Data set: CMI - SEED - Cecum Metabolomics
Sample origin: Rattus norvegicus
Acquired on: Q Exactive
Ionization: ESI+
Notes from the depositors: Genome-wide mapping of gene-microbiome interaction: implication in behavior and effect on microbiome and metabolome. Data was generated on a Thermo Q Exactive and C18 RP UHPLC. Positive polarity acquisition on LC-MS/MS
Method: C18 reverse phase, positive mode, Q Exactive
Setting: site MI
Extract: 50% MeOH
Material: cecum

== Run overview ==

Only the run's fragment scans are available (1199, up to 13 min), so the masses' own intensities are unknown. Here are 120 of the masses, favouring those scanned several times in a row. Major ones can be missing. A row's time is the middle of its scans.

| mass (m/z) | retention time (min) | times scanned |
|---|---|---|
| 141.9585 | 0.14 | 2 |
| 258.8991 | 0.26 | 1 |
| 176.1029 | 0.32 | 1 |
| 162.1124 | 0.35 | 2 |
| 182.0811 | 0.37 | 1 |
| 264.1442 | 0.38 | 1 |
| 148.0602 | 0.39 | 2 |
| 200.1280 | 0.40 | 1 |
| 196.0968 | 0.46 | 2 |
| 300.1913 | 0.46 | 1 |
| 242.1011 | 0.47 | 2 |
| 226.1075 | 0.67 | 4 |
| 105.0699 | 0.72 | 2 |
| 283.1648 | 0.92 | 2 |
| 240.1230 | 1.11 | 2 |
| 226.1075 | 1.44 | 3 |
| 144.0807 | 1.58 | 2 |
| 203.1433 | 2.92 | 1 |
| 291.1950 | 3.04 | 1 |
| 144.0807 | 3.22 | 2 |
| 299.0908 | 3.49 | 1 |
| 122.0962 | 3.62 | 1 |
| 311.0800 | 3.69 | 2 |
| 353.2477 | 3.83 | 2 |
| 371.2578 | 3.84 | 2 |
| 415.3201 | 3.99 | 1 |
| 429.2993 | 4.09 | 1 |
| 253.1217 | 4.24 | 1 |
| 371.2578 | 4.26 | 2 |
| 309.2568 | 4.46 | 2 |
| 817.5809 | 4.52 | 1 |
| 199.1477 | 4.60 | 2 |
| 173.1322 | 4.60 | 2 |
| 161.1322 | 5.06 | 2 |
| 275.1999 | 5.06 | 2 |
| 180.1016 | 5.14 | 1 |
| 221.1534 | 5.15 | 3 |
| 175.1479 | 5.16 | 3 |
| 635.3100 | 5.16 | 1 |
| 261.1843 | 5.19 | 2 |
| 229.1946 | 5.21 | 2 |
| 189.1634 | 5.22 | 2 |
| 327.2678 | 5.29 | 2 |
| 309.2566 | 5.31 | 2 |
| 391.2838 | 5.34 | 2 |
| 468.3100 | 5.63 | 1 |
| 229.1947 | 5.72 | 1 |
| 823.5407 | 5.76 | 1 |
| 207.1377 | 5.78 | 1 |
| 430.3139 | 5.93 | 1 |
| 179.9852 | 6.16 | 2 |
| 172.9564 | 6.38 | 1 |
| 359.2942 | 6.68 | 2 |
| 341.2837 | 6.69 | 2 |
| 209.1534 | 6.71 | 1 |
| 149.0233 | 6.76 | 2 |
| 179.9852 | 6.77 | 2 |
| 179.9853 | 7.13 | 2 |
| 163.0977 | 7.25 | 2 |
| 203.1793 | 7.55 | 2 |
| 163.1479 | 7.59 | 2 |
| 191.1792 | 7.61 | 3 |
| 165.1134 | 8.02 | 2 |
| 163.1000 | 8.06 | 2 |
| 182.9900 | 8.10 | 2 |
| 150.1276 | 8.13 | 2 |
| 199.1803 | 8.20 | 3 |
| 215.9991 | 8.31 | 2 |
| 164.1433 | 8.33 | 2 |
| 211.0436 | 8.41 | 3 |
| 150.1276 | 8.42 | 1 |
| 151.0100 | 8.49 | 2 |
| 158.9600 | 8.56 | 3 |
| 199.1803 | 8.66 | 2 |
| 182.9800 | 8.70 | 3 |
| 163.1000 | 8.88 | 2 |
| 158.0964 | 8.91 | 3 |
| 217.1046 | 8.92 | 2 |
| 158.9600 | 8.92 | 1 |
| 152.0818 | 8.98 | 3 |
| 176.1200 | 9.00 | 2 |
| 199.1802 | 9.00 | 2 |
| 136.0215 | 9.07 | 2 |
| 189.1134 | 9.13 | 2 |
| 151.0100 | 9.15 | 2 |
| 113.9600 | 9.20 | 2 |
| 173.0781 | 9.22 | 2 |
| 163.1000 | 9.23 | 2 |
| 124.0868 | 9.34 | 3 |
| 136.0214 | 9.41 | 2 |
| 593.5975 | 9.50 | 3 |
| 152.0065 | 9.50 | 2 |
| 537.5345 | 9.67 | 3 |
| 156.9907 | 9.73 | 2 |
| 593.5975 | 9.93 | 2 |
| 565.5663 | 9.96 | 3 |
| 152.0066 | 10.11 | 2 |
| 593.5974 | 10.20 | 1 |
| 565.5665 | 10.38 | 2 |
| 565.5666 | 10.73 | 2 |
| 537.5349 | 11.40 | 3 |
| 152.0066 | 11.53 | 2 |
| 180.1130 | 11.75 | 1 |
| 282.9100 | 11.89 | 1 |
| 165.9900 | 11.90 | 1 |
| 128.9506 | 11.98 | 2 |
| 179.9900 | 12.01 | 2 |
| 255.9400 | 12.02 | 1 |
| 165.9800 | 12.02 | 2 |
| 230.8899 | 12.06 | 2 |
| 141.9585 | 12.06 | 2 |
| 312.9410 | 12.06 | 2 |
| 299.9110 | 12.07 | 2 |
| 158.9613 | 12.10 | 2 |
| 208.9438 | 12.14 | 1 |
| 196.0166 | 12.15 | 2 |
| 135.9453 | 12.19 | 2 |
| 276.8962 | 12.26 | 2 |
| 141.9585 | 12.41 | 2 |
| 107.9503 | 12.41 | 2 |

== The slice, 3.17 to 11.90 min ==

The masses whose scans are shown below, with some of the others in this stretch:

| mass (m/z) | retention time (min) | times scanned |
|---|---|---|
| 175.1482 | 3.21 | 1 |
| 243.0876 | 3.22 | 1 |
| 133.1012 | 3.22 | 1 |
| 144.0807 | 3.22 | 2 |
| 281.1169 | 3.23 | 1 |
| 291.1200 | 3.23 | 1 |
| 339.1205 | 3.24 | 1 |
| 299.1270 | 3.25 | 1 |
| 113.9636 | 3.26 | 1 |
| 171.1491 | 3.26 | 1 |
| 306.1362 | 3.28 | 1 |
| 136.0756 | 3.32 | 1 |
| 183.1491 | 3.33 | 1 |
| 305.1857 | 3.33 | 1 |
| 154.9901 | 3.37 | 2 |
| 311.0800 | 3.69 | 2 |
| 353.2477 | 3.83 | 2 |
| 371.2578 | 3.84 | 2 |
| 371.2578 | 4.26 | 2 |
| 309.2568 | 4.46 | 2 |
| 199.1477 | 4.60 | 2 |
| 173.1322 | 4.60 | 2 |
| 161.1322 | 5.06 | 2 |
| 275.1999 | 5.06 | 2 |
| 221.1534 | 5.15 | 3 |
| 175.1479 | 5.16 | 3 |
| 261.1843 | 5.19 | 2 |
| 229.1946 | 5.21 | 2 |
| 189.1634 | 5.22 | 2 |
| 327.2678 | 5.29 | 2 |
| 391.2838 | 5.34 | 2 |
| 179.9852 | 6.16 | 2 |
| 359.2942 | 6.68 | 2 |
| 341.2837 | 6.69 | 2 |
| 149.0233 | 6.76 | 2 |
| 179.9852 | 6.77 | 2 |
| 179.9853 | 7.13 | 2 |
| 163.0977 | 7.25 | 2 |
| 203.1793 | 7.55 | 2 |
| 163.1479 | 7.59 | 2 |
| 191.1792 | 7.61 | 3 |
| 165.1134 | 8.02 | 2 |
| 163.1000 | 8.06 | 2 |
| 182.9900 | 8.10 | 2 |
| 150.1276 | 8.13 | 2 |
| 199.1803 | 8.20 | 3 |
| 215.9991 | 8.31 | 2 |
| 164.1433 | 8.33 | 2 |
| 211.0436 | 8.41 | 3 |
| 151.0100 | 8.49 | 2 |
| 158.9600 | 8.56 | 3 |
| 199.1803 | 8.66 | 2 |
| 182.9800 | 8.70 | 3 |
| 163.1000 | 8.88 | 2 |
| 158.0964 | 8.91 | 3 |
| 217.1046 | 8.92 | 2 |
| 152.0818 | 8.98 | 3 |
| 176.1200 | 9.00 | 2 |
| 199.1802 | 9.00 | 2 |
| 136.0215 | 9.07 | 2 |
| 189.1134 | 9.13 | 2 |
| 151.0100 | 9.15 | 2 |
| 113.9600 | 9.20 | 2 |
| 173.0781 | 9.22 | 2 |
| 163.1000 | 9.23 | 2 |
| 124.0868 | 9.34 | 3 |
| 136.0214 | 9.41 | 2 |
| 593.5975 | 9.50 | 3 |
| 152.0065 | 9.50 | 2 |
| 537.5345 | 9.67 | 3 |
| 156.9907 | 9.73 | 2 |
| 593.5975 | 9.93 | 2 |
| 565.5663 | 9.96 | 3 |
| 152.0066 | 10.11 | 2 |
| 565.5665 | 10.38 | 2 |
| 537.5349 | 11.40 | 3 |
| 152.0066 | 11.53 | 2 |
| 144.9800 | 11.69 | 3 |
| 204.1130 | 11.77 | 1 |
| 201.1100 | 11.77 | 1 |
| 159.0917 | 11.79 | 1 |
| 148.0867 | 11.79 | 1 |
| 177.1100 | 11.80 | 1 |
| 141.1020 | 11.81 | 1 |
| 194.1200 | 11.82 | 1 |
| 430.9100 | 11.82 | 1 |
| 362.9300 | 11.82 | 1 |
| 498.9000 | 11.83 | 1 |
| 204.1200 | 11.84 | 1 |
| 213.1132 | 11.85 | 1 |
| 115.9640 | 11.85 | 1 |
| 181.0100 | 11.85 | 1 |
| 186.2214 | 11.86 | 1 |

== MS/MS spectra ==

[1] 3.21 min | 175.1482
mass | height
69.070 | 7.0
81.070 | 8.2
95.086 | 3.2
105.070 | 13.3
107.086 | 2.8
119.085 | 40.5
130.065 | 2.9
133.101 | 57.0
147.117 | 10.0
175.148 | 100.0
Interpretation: The ion is C13H19+.
Assigned peaks:
175.148 = precursor
147.117 = C11H15+
133.101 = C10H13+
119.085 = C9H11+
107.086 = C8H11+
105.070 = C8H9+
95.086 = C7H11+
81.070 = C6H9+
69.070 = C5H9+
Candidates for C13H20O [M+H-H2O]+, with the chance of each:
2,5,5-trimethyl-1,3,6,7-tetrahydronaphthalen-2-ol, CC1(O)CC=C2C(=CCCC2(C)C)C1 12%
CC1=CC2=CC(O)CC(C)(C)C2CC1 (in silico) 3%
not listed 85%

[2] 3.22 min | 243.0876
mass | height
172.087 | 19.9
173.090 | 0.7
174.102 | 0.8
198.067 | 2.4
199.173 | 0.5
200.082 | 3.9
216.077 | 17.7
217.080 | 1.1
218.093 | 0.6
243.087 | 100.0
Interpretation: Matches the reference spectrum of lumichrome. Formula C12H10N4O2, ion [M+H]+, structure Cc1cc2nc3[nH]c(=O)[nH]c(=O)c3nc2cc1C.
Assigned peaks:
243.087 = precursor
216.077 = C11H10N3O2+
200.082 = C11H10N3O+
198.067 = C11H8N3O+
172.087 = C10H10N3+

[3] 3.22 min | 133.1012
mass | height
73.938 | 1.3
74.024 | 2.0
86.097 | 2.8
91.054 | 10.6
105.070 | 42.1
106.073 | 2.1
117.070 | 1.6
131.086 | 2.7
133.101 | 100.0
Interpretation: The ion is C10H13+.
Assigned peaks:
133.101 = precursor
105.070 = C8H9+
91.054 = C7H7+

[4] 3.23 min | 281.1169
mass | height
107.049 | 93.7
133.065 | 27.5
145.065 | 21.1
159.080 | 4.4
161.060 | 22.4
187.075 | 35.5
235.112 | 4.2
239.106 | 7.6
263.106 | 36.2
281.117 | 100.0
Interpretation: The ion is C18H17O3+.
Assigned peaks:
281.117 = precursor
263.106 = C18H15O2+
239.106 = C16H15O2+
235.112 = C17H15O+
187.075 = C12H11O2+
161.060 = C10H9O2+
159.080 = C11H11O+
145.065 = C10H9O+
133.065 = C9H9O+
107.049 = C7H7O+

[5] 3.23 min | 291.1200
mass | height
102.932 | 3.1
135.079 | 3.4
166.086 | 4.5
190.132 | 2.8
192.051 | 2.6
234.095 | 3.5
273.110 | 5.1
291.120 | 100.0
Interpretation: The ion is C14H20NaO5+. This scan alone may not settle the call.

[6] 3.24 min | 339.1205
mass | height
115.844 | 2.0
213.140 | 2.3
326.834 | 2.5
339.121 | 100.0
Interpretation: The ion is C18H20NaO5+. Another ion of the same compound would help confirm this.

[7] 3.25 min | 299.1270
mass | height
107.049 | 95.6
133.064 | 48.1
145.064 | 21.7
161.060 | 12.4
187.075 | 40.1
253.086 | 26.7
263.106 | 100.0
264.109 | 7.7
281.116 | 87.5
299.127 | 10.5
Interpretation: C18H18O4, [M+H]+: Enterolactone or an isomer (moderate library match). O=C1OCC(Cc2cccc(O)c2)C1Cc1cccc(O)c1.
Assigned peaks:
299.127 = precursor
281.116 = C18H17O3+
263.106 = C18H15O2+
187.075 = C12H11O2+
161.060 = C10H9O2+
145.064 = C10H9O+
133.064 = C9H9O+
107.049 = C7H7O+

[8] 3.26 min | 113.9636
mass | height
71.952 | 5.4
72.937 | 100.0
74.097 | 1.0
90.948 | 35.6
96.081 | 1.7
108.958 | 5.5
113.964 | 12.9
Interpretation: Likely iron adduct ion: FeC2H4NO+.

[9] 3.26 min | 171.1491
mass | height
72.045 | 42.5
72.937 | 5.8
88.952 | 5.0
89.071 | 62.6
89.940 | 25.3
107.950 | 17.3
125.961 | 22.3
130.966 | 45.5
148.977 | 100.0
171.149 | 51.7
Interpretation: Tentative composition C9H19N2O+. Much of the strong signal is not assigned to this ion.

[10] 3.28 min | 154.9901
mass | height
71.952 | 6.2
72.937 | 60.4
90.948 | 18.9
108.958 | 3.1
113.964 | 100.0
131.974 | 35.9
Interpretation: Reads as inorganic or metal-containing ion.

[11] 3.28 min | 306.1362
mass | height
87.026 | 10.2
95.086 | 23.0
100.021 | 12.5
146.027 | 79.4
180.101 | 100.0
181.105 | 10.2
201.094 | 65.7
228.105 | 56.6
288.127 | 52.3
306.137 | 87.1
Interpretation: C13H24NO5S+; most likely C13H23NO5S as [M+H]+. No structure assigned. Class: Carboxylic acids and derivatives.
Assigned peaks:
306.137 = precursor
288.127 = C13H22NO4S+
228.105 = C11H18NO2S+
201.094 = C10H17O2S+
180.101 = C10H14NO2+
146.027 = C5H8NO2S+
100.021 = C4H6NS+
95.086 = C7H11+
87.026 = C4H7S+

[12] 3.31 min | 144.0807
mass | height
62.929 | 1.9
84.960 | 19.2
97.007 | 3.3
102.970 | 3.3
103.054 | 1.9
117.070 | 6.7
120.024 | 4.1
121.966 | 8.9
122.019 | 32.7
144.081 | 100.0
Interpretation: The ion is C10H10N+. May be an in-source fragment.

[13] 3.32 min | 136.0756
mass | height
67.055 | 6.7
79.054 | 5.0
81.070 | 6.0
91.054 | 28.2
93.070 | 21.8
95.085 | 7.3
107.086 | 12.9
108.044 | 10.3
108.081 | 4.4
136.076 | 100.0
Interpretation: The ion is C8H10NO+.
Assigned peaks:
136.076 = precursor
108.081 = C7H10N+
108.044 = C6H6NO+
93.070 = C7H9+
91.054 = C7H7+
81.070 = C6H9+
79.054 = C6H7+
67.055 = C5H7+

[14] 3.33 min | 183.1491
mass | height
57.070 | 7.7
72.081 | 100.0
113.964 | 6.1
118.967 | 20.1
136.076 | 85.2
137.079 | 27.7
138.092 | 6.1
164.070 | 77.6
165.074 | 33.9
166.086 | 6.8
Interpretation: The ion is C10H19N2O+. Much of the strong signal is not assigned to this ion.

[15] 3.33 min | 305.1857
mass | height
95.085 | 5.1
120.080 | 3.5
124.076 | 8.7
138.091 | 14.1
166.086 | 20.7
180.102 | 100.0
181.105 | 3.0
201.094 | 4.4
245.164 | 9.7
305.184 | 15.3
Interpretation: The ion is C17H25N2O3+.
Assigned peaks:
305.184 = precursor
245.164 = C15H21N2O+
180.102 = C10H14NO2+
166.086 = C9H12NO2+
138.091 = C8H12NO+
124.076 = C7H10NO+
95.085 = C7H11+

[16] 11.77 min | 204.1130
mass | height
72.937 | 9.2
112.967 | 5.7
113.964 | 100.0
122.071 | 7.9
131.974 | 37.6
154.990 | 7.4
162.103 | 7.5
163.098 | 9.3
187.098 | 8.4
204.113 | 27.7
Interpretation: Tentative composition C11H14N3O+. This spectrum alone may not be enough to confirm it. Much of the strong signal is not assigned to this ion.

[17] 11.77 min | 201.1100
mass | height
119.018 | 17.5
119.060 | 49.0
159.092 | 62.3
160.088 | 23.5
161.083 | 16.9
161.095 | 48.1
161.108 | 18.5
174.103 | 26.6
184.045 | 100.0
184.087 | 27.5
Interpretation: By mass alone: 119.060 C7H7N2+. Formula: undetermined. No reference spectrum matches.

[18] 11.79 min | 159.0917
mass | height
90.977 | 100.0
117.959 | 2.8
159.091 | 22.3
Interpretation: Reads as inorganic or metal-containing ion. This scan alone may not settle the call.

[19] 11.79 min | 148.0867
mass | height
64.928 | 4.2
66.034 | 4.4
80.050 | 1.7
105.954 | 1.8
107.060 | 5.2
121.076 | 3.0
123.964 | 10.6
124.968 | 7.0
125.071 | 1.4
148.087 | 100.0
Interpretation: The ion is C8H10N3+. May be an in-source fragment.

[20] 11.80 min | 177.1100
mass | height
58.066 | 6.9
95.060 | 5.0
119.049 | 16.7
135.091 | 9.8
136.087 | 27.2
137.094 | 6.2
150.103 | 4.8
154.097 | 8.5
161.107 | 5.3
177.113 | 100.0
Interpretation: By mass alone: 95.060 C5H7N2+, 58.066 C3H8N+. Formula: undetermined. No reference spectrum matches.

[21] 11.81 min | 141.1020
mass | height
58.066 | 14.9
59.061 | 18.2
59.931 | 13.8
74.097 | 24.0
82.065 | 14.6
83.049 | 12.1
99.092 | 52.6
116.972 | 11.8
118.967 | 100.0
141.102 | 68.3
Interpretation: Tentative composition C7H13N2O+. Another ion of the same compound would help confirm this.
Assigned peaks:
141.102 = precursor
99.092 = C5H11N2+
83.049 = C5H7O+
82.065 = C5H8N+
74.097 = C4H12N+
59.061 = C2H7N2+
58.066 = C3H8N+

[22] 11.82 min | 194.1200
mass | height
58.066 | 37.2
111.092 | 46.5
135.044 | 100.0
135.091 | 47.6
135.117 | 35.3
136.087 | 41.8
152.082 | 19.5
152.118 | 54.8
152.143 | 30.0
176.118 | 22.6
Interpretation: By mass alone: 58.066 C3H8N+. Formula: undetermined. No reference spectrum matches.

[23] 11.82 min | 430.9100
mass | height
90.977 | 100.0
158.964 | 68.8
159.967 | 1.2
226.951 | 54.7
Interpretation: Reads as salt cluster ion.

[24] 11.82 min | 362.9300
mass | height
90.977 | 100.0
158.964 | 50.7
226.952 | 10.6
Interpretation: Reads as salt cluster ion.

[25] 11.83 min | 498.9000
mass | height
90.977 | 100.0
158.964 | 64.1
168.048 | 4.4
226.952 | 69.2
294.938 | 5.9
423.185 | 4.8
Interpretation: Reads as salt cluster ion.

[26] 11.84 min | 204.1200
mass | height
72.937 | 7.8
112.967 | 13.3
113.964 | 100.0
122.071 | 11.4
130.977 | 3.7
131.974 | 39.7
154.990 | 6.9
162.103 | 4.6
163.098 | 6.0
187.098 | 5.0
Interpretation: By mass alone: 122.071 C6H8N3+. Formula: undetermined. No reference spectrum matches.

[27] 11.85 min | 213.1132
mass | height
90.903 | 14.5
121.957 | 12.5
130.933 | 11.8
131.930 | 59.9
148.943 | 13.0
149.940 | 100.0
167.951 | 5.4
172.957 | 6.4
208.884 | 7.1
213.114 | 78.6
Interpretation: Reads as inorganic or metal-containing ion.

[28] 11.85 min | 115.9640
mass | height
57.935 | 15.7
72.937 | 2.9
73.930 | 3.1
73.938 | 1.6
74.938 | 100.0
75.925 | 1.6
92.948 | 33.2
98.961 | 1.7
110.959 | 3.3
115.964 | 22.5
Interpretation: Reads as inorganic or metal-containing ion.

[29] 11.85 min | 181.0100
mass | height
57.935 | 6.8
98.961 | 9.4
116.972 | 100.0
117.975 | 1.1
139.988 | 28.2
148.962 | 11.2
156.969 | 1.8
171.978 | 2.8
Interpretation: Reads as inorganic or metal-containing ion.

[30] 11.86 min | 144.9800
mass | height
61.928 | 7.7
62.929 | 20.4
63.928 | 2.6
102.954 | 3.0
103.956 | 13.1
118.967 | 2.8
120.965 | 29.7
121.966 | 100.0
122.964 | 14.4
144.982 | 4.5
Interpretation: Reads as inorganic or metal-containing ion.

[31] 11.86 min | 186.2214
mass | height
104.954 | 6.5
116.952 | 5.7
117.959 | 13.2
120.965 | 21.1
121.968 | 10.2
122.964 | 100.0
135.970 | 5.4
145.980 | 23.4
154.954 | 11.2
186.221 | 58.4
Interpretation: Tentative composition C12H28N+. Much of the strong signal is not assigned to this ion.

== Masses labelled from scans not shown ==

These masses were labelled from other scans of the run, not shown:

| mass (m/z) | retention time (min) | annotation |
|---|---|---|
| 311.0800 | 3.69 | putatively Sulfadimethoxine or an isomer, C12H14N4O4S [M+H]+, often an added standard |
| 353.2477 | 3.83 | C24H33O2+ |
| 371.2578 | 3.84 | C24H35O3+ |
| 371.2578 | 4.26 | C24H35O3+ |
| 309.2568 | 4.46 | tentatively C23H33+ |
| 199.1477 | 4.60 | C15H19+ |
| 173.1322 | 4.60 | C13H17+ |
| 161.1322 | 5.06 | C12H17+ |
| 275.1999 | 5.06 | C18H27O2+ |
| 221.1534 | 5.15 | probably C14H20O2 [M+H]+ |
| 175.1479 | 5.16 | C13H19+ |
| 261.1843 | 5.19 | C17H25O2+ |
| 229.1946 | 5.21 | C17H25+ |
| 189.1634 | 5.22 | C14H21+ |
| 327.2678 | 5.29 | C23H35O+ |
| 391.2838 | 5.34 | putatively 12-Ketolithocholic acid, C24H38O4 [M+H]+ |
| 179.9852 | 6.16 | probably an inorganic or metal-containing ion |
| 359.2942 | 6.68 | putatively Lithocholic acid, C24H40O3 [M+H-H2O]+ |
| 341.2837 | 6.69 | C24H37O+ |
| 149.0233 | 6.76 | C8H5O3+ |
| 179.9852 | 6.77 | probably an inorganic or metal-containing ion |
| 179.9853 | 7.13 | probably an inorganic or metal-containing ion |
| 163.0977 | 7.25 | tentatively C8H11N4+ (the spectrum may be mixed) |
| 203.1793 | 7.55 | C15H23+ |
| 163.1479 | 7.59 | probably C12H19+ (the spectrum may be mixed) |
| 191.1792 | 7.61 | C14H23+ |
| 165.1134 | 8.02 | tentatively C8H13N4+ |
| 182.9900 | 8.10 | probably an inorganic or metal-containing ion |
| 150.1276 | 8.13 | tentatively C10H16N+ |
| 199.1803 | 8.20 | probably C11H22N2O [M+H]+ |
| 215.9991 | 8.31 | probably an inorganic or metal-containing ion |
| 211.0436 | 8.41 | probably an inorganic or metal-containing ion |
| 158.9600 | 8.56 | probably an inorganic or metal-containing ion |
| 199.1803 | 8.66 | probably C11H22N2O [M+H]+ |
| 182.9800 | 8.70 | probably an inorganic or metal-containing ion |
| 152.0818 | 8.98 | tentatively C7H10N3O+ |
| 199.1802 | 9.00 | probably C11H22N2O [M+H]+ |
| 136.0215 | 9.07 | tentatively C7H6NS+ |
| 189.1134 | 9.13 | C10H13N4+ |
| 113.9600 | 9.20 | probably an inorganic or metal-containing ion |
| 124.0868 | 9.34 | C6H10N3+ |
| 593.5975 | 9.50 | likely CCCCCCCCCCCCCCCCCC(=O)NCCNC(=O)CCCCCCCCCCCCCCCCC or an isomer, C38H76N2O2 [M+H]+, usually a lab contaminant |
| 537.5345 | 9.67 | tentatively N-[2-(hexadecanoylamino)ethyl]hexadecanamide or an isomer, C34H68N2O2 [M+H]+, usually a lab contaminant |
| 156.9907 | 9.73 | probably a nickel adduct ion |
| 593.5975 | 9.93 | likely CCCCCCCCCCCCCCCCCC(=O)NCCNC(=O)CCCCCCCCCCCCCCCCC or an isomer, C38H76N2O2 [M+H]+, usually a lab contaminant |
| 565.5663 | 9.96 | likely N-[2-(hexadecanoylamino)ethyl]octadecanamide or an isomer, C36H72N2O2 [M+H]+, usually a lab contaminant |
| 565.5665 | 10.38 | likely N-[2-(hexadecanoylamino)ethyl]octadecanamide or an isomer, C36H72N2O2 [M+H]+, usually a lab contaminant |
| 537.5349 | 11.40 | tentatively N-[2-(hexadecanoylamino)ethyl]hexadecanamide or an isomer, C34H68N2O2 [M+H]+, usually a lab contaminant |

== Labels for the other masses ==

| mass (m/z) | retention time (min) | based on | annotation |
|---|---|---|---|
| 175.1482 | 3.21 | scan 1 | C13H19+ |
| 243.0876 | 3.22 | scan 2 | putatively lumichrome, C12H10N4O2 [M+H]+ |
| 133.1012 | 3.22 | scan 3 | C10H13+ |
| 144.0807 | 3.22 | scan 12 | probably C10H10N+ |
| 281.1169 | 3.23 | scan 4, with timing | probably [M+H-H2O]+ of the molecule that gives 299.1270 (tentatively Enterolactone or an isomer) |
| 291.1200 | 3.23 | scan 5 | probably C14H20NaO5+ |
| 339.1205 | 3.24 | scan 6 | probably C18H20NaO5+ |
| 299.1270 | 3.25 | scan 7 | tentatively Enterolactone or an isomer, C18H18O4 [M+H]+ |
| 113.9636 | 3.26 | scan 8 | probably an iron adduct ion |
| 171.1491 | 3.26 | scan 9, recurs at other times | tentatively C9H19N2O+ (the spectrum may be mixed) (perhaps background, or a peak's tail) |
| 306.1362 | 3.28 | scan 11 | probably C13H23NO5S [M+H]+ |
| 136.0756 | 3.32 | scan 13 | C8H10NO+ |
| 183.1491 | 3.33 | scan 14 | probably C10H19N2O+ (the spectrum may be mixed) |
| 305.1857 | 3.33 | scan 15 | C17H25N2O3+ |
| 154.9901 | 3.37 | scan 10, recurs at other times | probably an inorganic or metal-containing ion (perhaps background, or a peak's tail) |
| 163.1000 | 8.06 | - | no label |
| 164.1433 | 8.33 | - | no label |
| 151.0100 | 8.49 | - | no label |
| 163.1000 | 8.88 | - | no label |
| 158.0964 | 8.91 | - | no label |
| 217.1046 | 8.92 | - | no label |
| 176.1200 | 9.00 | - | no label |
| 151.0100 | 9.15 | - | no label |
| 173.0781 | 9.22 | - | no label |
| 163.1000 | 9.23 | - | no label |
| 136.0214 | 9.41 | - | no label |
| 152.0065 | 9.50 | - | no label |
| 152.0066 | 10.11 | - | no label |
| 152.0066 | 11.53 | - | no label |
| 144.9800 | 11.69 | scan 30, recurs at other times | probably an inorganic or metal-containing ion (perhaps background, or a peak's tail) |
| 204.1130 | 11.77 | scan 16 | tentatively C11H14N3O+ (the spectrum may be mixed) |
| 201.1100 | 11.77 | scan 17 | no label |
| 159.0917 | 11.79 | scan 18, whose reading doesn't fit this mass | no label |
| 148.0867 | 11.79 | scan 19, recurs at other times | probably C8H10N3+ (perhaps background, or a peak's tail) |
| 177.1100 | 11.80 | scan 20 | no label |
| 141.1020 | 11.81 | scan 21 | tentatively C7H13N2O+ |
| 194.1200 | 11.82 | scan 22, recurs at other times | no label (perhaps background, or a peak's tail) |
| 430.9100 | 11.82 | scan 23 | probably a salt cluster ion |
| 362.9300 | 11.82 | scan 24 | probably a salt cluster ion |
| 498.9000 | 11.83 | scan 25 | probably a salt cluster ion |
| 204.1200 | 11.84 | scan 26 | no label |
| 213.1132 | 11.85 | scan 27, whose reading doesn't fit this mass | no label |
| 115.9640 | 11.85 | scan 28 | probably an inorganic or metal-containing ion |
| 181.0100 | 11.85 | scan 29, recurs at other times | probably an inorganic or metal-containing ion (perhaps background, or a peak's tail) |
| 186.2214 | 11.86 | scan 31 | tentatively C12H28N+ (the spectrum may be mixed) |

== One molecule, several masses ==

- At 3.25 min, 2 masses probably come from one molecule, tentatively Enterolactone or an isomer (C18H18O4): 299.1270 [M+H]+ and 281.1169 [M+H-H2O]+.